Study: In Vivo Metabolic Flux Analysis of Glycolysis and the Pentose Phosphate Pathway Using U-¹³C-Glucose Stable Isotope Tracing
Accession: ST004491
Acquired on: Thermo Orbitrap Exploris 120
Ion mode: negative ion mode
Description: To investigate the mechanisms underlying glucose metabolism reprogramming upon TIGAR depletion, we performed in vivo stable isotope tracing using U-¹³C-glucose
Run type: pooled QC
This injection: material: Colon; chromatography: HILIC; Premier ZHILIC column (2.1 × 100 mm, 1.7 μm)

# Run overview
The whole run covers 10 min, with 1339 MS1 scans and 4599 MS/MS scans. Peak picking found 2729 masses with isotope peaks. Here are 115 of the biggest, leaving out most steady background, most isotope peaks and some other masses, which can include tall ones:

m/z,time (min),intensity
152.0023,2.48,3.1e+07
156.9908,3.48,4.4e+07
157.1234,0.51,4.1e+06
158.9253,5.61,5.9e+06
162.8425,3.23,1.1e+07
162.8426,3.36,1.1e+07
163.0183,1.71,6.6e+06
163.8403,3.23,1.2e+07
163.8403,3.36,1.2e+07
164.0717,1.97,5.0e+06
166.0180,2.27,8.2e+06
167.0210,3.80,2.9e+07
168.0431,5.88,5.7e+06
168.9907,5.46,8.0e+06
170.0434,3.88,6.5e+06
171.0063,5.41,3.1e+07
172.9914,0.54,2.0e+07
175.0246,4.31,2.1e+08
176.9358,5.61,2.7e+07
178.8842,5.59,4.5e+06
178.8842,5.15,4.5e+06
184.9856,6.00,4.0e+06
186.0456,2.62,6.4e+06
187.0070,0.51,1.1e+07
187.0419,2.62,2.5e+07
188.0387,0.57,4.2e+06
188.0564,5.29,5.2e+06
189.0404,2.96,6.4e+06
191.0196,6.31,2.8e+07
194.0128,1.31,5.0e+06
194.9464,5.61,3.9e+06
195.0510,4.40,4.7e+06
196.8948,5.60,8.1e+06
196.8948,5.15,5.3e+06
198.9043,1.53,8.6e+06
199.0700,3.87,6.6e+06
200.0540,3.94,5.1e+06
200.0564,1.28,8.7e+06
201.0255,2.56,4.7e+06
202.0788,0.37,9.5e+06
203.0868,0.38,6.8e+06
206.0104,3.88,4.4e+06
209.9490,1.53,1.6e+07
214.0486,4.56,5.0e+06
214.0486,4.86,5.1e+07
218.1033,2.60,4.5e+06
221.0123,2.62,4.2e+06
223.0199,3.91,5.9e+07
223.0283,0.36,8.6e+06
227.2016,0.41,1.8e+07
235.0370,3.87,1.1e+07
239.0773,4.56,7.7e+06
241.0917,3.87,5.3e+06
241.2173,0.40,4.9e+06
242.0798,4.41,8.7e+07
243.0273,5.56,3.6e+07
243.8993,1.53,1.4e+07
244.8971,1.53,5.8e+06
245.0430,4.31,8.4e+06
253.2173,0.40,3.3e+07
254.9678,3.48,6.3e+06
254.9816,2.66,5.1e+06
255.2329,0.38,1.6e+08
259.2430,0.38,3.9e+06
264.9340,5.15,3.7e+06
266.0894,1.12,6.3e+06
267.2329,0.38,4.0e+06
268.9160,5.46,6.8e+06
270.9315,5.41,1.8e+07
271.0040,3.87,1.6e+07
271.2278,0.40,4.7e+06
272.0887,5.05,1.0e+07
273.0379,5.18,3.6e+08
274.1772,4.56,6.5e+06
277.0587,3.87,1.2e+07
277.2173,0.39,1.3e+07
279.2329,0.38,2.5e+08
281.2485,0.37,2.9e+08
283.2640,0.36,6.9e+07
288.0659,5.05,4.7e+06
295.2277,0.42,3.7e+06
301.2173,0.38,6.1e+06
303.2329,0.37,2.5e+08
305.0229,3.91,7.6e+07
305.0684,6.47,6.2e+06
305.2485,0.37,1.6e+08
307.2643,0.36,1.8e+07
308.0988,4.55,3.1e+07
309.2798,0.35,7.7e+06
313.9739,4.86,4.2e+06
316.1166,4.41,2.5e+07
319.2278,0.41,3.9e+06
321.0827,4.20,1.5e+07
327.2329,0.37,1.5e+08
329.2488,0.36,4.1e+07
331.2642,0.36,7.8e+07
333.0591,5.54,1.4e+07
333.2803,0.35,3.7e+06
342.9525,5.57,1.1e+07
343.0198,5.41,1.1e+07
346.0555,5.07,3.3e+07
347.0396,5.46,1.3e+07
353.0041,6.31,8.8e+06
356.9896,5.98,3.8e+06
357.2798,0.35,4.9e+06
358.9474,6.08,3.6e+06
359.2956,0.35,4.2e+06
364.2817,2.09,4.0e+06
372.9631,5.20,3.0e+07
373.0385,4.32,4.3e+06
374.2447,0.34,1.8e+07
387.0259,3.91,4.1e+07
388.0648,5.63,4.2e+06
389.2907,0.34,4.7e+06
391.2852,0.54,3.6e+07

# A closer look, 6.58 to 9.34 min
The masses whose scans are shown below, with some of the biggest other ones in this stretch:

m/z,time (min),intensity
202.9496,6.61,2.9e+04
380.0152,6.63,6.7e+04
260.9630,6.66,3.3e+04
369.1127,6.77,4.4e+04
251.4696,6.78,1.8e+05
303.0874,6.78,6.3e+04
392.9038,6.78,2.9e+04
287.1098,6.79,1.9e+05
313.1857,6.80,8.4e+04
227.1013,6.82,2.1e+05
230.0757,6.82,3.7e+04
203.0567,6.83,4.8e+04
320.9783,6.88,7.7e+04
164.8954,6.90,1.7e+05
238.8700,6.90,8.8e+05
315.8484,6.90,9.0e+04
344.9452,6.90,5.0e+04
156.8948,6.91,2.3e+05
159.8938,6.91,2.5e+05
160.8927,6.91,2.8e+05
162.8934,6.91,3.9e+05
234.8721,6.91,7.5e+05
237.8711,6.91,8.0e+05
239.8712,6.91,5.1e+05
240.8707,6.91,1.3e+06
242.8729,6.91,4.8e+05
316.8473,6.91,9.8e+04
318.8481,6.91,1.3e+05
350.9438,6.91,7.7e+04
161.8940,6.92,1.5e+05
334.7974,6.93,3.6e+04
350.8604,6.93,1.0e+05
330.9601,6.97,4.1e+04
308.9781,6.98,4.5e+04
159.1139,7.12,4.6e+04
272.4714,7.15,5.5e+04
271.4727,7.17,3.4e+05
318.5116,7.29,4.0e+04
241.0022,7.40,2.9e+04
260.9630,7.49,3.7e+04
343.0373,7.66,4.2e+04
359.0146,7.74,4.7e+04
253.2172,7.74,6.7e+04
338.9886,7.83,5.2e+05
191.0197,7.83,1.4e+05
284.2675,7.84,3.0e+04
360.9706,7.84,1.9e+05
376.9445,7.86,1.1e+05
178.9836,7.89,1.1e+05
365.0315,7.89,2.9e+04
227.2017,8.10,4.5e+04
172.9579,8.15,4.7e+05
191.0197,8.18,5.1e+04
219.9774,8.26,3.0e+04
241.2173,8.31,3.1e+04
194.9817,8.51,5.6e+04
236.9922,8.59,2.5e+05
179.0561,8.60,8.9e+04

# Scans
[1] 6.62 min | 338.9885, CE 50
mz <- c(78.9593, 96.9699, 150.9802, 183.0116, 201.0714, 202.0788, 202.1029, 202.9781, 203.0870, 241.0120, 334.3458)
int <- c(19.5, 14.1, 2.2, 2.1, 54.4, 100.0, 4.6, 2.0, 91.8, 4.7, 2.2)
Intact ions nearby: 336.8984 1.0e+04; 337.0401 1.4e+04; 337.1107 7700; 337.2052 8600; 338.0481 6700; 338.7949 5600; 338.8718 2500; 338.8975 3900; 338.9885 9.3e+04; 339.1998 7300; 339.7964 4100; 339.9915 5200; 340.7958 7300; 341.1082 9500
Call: Best ion formula, uncertain: C6H13O12P2-. Some main peaks are unassigned, so the spectrum may be mixed.

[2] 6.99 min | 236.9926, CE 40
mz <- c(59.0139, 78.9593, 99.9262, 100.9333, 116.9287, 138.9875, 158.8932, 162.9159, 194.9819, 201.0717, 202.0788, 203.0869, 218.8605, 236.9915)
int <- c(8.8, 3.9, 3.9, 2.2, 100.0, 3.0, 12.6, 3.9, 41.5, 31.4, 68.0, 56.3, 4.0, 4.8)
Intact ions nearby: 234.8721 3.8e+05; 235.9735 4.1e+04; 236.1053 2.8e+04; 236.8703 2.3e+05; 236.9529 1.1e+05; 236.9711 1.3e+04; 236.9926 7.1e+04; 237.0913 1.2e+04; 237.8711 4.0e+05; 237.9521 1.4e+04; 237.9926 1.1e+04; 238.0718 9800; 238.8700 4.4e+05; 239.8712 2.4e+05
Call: Neutral losses: C2H2O to 194.9819. Low-mass fragments fit 59.0139 C2H3O2-. The spectrum may be mixed.

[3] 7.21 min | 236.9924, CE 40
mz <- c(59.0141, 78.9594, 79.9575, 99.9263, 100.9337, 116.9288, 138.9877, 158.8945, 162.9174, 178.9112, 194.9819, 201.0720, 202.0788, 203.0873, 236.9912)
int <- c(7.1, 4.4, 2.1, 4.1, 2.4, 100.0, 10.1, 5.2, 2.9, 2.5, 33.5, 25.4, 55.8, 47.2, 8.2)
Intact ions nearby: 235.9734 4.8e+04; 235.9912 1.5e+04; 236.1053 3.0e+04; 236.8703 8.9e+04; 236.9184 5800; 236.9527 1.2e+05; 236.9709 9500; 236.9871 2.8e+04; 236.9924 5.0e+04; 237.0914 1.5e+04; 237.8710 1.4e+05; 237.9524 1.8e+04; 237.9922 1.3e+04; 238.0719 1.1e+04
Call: Neutral losses: C2H2O to 194.9819. Low-mass fragments fit 59.0141 C2H3O2-. The spectrum may be mixed.

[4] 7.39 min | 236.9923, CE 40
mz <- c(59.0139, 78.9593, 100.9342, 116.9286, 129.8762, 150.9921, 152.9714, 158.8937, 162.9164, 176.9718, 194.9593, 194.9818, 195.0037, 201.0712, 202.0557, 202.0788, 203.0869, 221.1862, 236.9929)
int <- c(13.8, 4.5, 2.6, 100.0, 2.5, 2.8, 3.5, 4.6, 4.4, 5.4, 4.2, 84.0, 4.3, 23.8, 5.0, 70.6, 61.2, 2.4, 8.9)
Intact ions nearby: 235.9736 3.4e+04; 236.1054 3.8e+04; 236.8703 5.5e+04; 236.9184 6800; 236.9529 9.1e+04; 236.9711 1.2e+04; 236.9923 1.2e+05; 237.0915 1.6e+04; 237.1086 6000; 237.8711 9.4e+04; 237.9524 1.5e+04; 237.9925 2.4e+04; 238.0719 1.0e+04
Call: Neutral losses: C2H2O to 194.9818. Low-mass fragments fit 59.0139 C2H3O2-. The spectrum may be mixed.

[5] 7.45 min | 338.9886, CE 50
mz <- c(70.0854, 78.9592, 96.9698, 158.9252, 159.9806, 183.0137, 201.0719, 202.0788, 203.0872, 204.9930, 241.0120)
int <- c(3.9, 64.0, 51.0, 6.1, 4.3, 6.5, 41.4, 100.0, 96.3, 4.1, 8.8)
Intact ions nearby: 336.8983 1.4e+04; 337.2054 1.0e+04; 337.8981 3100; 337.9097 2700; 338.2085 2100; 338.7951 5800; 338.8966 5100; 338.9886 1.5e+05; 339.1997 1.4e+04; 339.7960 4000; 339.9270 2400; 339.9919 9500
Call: Best ion formula, uncertain: C6H13O12P2-. Some main peaks are unassigned, so the spectrum may be mixed.

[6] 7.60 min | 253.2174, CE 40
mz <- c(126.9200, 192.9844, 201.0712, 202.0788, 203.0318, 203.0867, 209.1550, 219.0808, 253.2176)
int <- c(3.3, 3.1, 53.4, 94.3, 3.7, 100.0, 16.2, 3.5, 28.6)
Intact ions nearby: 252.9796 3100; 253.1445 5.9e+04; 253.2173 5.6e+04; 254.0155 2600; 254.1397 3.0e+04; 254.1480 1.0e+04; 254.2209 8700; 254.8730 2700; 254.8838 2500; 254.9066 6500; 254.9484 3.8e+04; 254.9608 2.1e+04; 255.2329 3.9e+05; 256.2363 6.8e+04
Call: Ion C16H29O2-, likely [M-H]- of C16H30O2; structure open. Some main peaks are unassigned, so the spectrum may be mixed. The spectrum may be mixed.

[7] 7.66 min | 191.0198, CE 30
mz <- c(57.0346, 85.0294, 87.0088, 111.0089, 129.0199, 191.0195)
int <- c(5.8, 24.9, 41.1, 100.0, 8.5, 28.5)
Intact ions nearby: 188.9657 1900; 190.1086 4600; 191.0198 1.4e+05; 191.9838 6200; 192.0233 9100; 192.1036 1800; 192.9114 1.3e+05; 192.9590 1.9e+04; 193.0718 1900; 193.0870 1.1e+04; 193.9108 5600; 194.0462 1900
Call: Level 2: Citric acid | C6H8O7 | [M-H]- | O=C(O)CC(O)(CC(=O)O)C(=O)O Stereochemistry is not determined. Compound class: Organic acids and derivatives > Carboxylic acids and derivatives.
Annotated peaks:
191.0195: C6H7O7- precursor
129.0199: C5H5O4- (CH2O3 lost)
111.0089: C5H3O3- (CH4O4 lost)
87.0088: C3H3O3-
85.0294: C4H5O2-
57.0346: C3H5O-

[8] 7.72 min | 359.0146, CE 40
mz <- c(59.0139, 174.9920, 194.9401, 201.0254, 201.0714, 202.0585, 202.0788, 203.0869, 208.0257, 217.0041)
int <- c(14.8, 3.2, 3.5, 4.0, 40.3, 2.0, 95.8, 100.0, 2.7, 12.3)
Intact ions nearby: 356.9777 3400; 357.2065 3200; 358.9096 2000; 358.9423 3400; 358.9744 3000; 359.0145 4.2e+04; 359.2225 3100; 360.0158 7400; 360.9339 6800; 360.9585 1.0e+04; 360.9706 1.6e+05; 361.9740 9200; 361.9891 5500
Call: Ranked ion formulas (unconfirmed): C18H12ClO4S-, score 0.14. Low-mass fragments fit 59.0139 C2H3O2-.

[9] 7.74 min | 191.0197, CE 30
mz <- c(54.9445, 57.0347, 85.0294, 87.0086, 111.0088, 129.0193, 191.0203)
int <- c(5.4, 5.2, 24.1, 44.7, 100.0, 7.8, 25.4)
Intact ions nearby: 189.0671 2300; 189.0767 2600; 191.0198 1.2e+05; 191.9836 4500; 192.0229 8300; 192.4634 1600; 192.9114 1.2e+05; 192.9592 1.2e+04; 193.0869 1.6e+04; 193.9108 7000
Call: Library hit: Citric acid; C6H8O7; [M-H]-; OC(=O)CC(O)(CC(=O)O)C(=O)O. A positional isomer or stereoisomer could give the same spectrum. Compound class: Carboxylic acids and derivatives.
Annotated peaks:
191.0203: C6H7O7- precursor
129.0193: C5H5O4- (CH2O3 lost)
111.0088: C5H3O3- (CH4O4 lost)
87.0086: C3H3O3-
85.0294: C4H5O2-
57.0347: C3H5O-

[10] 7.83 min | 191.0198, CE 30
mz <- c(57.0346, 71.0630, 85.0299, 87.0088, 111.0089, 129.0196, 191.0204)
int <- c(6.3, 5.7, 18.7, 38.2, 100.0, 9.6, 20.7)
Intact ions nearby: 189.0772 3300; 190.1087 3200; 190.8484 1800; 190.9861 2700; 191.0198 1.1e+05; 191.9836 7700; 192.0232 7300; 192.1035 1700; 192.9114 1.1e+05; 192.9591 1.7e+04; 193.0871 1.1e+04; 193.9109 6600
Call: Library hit: Citric acid; C6H8O7; [M-H]-; O=C(O)CC(O)(CC(=O)O)C(=O)O. Belongs to Organic acids and derivatives / Carboxylic acids and derivatives.
Annotated peaks:
191.0204: C6H7O7- precursor
129.0196: C5H5O4- (CH2O3 lost)
111.0089: C5H3O3- (CH4O4 lost)
87.0088: C3H3O3-
85.0299: C4H5O2-
57.0346: C3H5O-

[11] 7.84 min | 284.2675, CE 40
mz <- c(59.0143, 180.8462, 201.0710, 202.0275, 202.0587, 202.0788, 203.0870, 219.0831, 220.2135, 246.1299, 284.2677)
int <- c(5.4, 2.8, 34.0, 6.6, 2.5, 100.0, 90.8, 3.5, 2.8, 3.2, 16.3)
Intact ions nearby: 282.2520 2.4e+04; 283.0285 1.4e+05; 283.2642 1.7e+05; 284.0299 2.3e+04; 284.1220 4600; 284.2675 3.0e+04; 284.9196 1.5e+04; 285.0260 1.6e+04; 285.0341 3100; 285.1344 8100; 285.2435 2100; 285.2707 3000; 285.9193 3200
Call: The ion is C18H35O2-. What was isolated is the M+1 isotope of that ion.

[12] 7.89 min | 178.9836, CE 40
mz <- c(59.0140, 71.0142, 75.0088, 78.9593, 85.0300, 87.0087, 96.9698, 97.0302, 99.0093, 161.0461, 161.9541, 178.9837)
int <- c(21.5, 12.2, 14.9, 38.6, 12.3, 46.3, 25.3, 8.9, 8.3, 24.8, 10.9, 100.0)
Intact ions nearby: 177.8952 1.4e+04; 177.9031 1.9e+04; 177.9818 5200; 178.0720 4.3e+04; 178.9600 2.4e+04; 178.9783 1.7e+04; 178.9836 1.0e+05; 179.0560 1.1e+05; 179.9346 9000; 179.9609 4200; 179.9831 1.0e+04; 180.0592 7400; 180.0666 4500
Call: Low-mass fragments fit 75.0088 C2H3O3-. The spectrum may be mixed.

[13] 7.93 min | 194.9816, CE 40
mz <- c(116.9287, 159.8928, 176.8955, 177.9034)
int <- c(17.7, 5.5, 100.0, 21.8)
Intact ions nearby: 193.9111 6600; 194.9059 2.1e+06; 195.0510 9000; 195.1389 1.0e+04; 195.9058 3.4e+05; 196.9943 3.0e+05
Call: Reads as inorganic or metal-containing ion. Estimated probability 0.80. The spectrum may be mixed.

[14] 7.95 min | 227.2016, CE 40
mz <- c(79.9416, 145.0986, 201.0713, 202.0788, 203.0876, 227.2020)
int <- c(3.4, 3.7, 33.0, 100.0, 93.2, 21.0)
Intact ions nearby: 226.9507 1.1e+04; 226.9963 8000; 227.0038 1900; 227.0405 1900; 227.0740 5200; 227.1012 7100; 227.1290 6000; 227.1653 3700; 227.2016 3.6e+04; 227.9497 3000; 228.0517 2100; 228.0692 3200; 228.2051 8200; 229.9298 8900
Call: The ion is C14H27O2-. Some main peaks are unassigned, so the spectrum may be mixed. The spectrum may be mixed.

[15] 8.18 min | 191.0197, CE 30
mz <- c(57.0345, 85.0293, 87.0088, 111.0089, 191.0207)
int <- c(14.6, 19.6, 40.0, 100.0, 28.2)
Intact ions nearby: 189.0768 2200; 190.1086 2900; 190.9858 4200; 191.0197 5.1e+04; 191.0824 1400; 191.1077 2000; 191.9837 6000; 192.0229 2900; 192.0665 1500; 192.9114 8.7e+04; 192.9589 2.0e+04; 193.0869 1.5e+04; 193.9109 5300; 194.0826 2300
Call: Best structure, with high confidence: Citric acid, O=C(O)CC(O)(CC(=O)O)C(=O)O (C6H8O7, [M-H]-). Estimated probability 0.94. Likely class: Carboxylic acids and derivatives.
Structure candidates for C6H8O7 [M-H]-, most likely first:
Citric acid, O=C(O)CC(O)(CC(=O)O)C(=O)O, p=94%
something else, p=6%
Annotated peaks:
191.0207: C6H7O7- precursor
111.0089: C5H3O3- (CH4O4 lost)
87.0088: C3H3O3-
85.0293: C4H5O2-
57.0345: C3H5O-

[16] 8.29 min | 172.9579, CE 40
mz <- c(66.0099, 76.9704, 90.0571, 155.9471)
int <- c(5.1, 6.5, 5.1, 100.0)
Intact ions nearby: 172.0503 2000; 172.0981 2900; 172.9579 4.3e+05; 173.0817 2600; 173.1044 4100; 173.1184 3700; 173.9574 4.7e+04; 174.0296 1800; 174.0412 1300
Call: Reads as inorganic or metal-containing ion. Estimated probability 0.65.

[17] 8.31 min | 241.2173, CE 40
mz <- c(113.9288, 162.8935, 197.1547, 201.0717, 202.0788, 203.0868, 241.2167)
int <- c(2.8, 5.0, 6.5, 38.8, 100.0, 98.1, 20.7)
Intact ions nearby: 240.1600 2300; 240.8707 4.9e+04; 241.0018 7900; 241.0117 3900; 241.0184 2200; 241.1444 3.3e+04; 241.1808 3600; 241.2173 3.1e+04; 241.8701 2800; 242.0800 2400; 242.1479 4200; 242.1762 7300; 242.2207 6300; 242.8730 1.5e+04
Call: The ion is C15H29O2-. Some main peaks are unassigned, so the spectrum may be mixed. The spectrum may be mixed.

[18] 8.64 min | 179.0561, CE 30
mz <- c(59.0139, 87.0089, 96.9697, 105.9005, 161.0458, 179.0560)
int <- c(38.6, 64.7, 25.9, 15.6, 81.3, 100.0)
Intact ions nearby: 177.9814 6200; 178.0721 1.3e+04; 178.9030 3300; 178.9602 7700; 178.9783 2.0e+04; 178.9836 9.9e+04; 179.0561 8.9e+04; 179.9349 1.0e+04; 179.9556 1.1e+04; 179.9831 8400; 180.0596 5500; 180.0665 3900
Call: The ion is C6H11O6-. Estimated probability 1.00.
Annotated peaks:
179.0560: C6H11O6- precursor
161.0458: C6H9O5- (H2O lost)
87.0089: C3H3O3- (C3H8O3 lost)
59.0139: C2H3O2-

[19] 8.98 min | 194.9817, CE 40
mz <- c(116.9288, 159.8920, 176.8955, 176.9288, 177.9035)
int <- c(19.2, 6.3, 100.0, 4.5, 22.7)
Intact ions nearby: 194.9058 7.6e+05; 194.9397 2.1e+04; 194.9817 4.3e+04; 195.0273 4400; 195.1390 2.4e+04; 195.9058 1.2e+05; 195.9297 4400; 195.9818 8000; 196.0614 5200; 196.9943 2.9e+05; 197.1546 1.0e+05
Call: Reads as inorganic or metal-containing ion. Estimated probability 0.80. The spectrum may be mixed.

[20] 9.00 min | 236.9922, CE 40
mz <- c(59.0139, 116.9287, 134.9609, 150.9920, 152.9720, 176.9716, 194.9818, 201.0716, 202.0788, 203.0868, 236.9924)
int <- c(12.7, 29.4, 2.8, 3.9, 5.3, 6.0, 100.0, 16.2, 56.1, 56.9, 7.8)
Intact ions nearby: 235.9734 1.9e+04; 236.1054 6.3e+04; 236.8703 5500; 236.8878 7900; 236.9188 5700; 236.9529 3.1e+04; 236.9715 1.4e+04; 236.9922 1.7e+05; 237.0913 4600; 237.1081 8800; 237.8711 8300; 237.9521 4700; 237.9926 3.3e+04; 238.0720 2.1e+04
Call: Neutral losses: C2H2O to 194.9818. Low-mass fragments fit 59.0139 C2H3O2-.

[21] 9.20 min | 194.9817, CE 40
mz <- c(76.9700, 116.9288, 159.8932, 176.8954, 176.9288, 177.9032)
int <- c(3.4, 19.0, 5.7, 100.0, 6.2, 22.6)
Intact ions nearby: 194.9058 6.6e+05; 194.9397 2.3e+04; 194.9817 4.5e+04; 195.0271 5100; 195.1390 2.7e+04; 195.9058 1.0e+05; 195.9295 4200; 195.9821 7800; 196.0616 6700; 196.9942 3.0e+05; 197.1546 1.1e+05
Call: Reads as inorganic or metal-containing ion. Estimated probability 0.80. The spectrum may be mixed.

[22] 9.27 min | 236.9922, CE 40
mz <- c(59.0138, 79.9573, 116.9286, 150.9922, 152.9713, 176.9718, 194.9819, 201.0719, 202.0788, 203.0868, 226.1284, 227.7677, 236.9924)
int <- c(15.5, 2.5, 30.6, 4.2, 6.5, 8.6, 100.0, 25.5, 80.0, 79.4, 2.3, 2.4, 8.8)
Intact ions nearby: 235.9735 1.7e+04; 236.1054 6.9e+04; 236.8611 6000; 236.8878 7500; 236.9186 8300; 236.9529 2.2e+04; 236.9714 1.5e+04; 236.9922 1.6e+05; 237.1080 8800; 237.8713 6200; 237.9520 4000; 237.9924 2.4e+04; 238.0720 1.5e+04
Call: Neutral losses: C2H2O to 194.9819. Low-mass fragments fit 59.0138 C2H3O2-.

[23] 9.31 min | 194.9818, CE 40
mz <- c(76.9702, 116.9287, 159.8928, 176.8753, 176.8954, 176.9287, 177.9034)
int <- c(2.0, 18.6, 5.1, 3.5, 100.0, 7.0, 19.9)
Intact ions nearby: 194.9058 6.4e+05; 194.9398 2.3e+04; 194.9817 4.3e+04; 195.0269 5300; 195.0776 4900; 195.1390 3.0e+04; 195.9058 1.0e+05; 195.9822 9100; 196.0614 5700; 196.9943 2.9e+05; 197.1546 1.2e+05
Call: Reads as inorganic or metal-containing ion. Estimated probability 0.80. The spectrum may be mixed.

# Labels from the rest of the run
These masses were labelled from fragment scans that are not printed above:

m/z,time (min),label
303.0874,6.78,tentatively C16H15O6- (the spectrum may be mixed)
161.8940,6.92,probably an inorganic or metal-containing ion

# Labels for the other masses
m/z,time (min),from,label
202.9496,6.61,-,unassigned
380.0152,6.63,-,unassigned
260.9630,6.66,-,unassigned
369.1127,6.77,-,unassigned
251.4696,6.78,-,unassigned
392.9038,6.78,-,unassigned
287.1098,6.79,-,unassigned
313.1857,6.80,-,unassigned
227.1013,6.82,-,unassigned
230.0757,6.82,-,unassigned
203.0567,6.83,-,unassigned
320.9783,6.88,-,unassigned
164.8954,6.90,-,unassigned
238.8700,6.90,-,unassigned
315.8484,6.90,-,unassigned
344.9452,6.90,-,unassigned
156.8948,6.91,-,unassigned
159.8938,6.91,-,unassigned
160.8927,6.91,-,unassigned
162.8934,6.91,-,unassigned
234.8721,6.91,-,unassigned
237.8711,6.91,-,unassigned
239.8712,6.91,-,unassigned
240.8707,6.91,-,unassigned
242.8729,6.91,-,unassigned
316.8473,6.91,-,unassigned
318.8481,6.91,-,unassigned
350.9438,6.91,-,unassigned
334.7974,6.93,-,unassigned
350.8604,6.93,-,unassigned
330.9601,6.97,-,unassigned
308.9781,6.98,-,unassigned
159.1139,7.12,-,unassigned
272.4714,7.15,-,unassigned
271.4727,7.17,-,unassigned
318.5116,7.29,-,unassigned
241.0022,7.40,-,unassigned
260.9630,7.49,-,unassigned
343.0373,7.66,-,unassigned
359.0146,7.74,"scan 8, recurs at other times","unassigned (perhaps background, or a peak's tail)"
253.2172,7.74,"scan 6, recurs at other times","probably C16H30O2 [M-H]- (the spectrum may be mixed) (perhaps background, or a peak's tail)"
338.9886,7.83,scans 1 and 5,tentatively C6H13O12P2- (the spectrum may be mixed)
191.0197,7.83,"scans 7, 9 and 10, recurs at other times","putatively Citric acid, C6H8O7 [M-H]- (perhaps background, or a peak's tail)"
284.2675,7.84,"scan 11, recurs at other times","perhaps an isotope peak of C18H35O2- (perhaps background, or a peak's tail)"
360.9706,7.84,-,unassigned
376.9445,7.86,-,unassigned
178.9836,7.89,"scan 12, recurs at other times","unassigned (perhaps background, or a peak's tail)"
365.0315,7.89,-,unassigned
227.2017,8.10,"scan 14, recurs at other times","probably C14H27O2- (the spectrum may be mixed) (perhaps background, or a peak's tail)"
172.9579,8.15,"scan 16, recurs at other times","probably an inorganic or metal-containing ion (perhaps background, or a peak's tail)"
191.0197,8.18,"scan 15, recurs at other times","Citric acid, C6H8O7 [M-H]- (perhaps background, or a peak's tail)"
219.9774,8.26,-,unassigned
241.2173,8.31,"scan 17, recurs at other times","probably C15H29O2- (the spectrum may be mixed) (perhaps background, or a peak's tail)"
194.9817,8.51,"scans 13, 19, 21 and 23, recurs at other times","probably an inorganic or metal-containing ion (perhaps background, or a peak's tail)"
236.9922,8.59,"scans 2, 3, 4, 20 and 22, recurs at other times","unassigned (perhaps background, or a peak's tail)"
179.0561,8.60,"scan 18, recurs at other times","C6H11O6- (perhaps background, or a peak's tail)"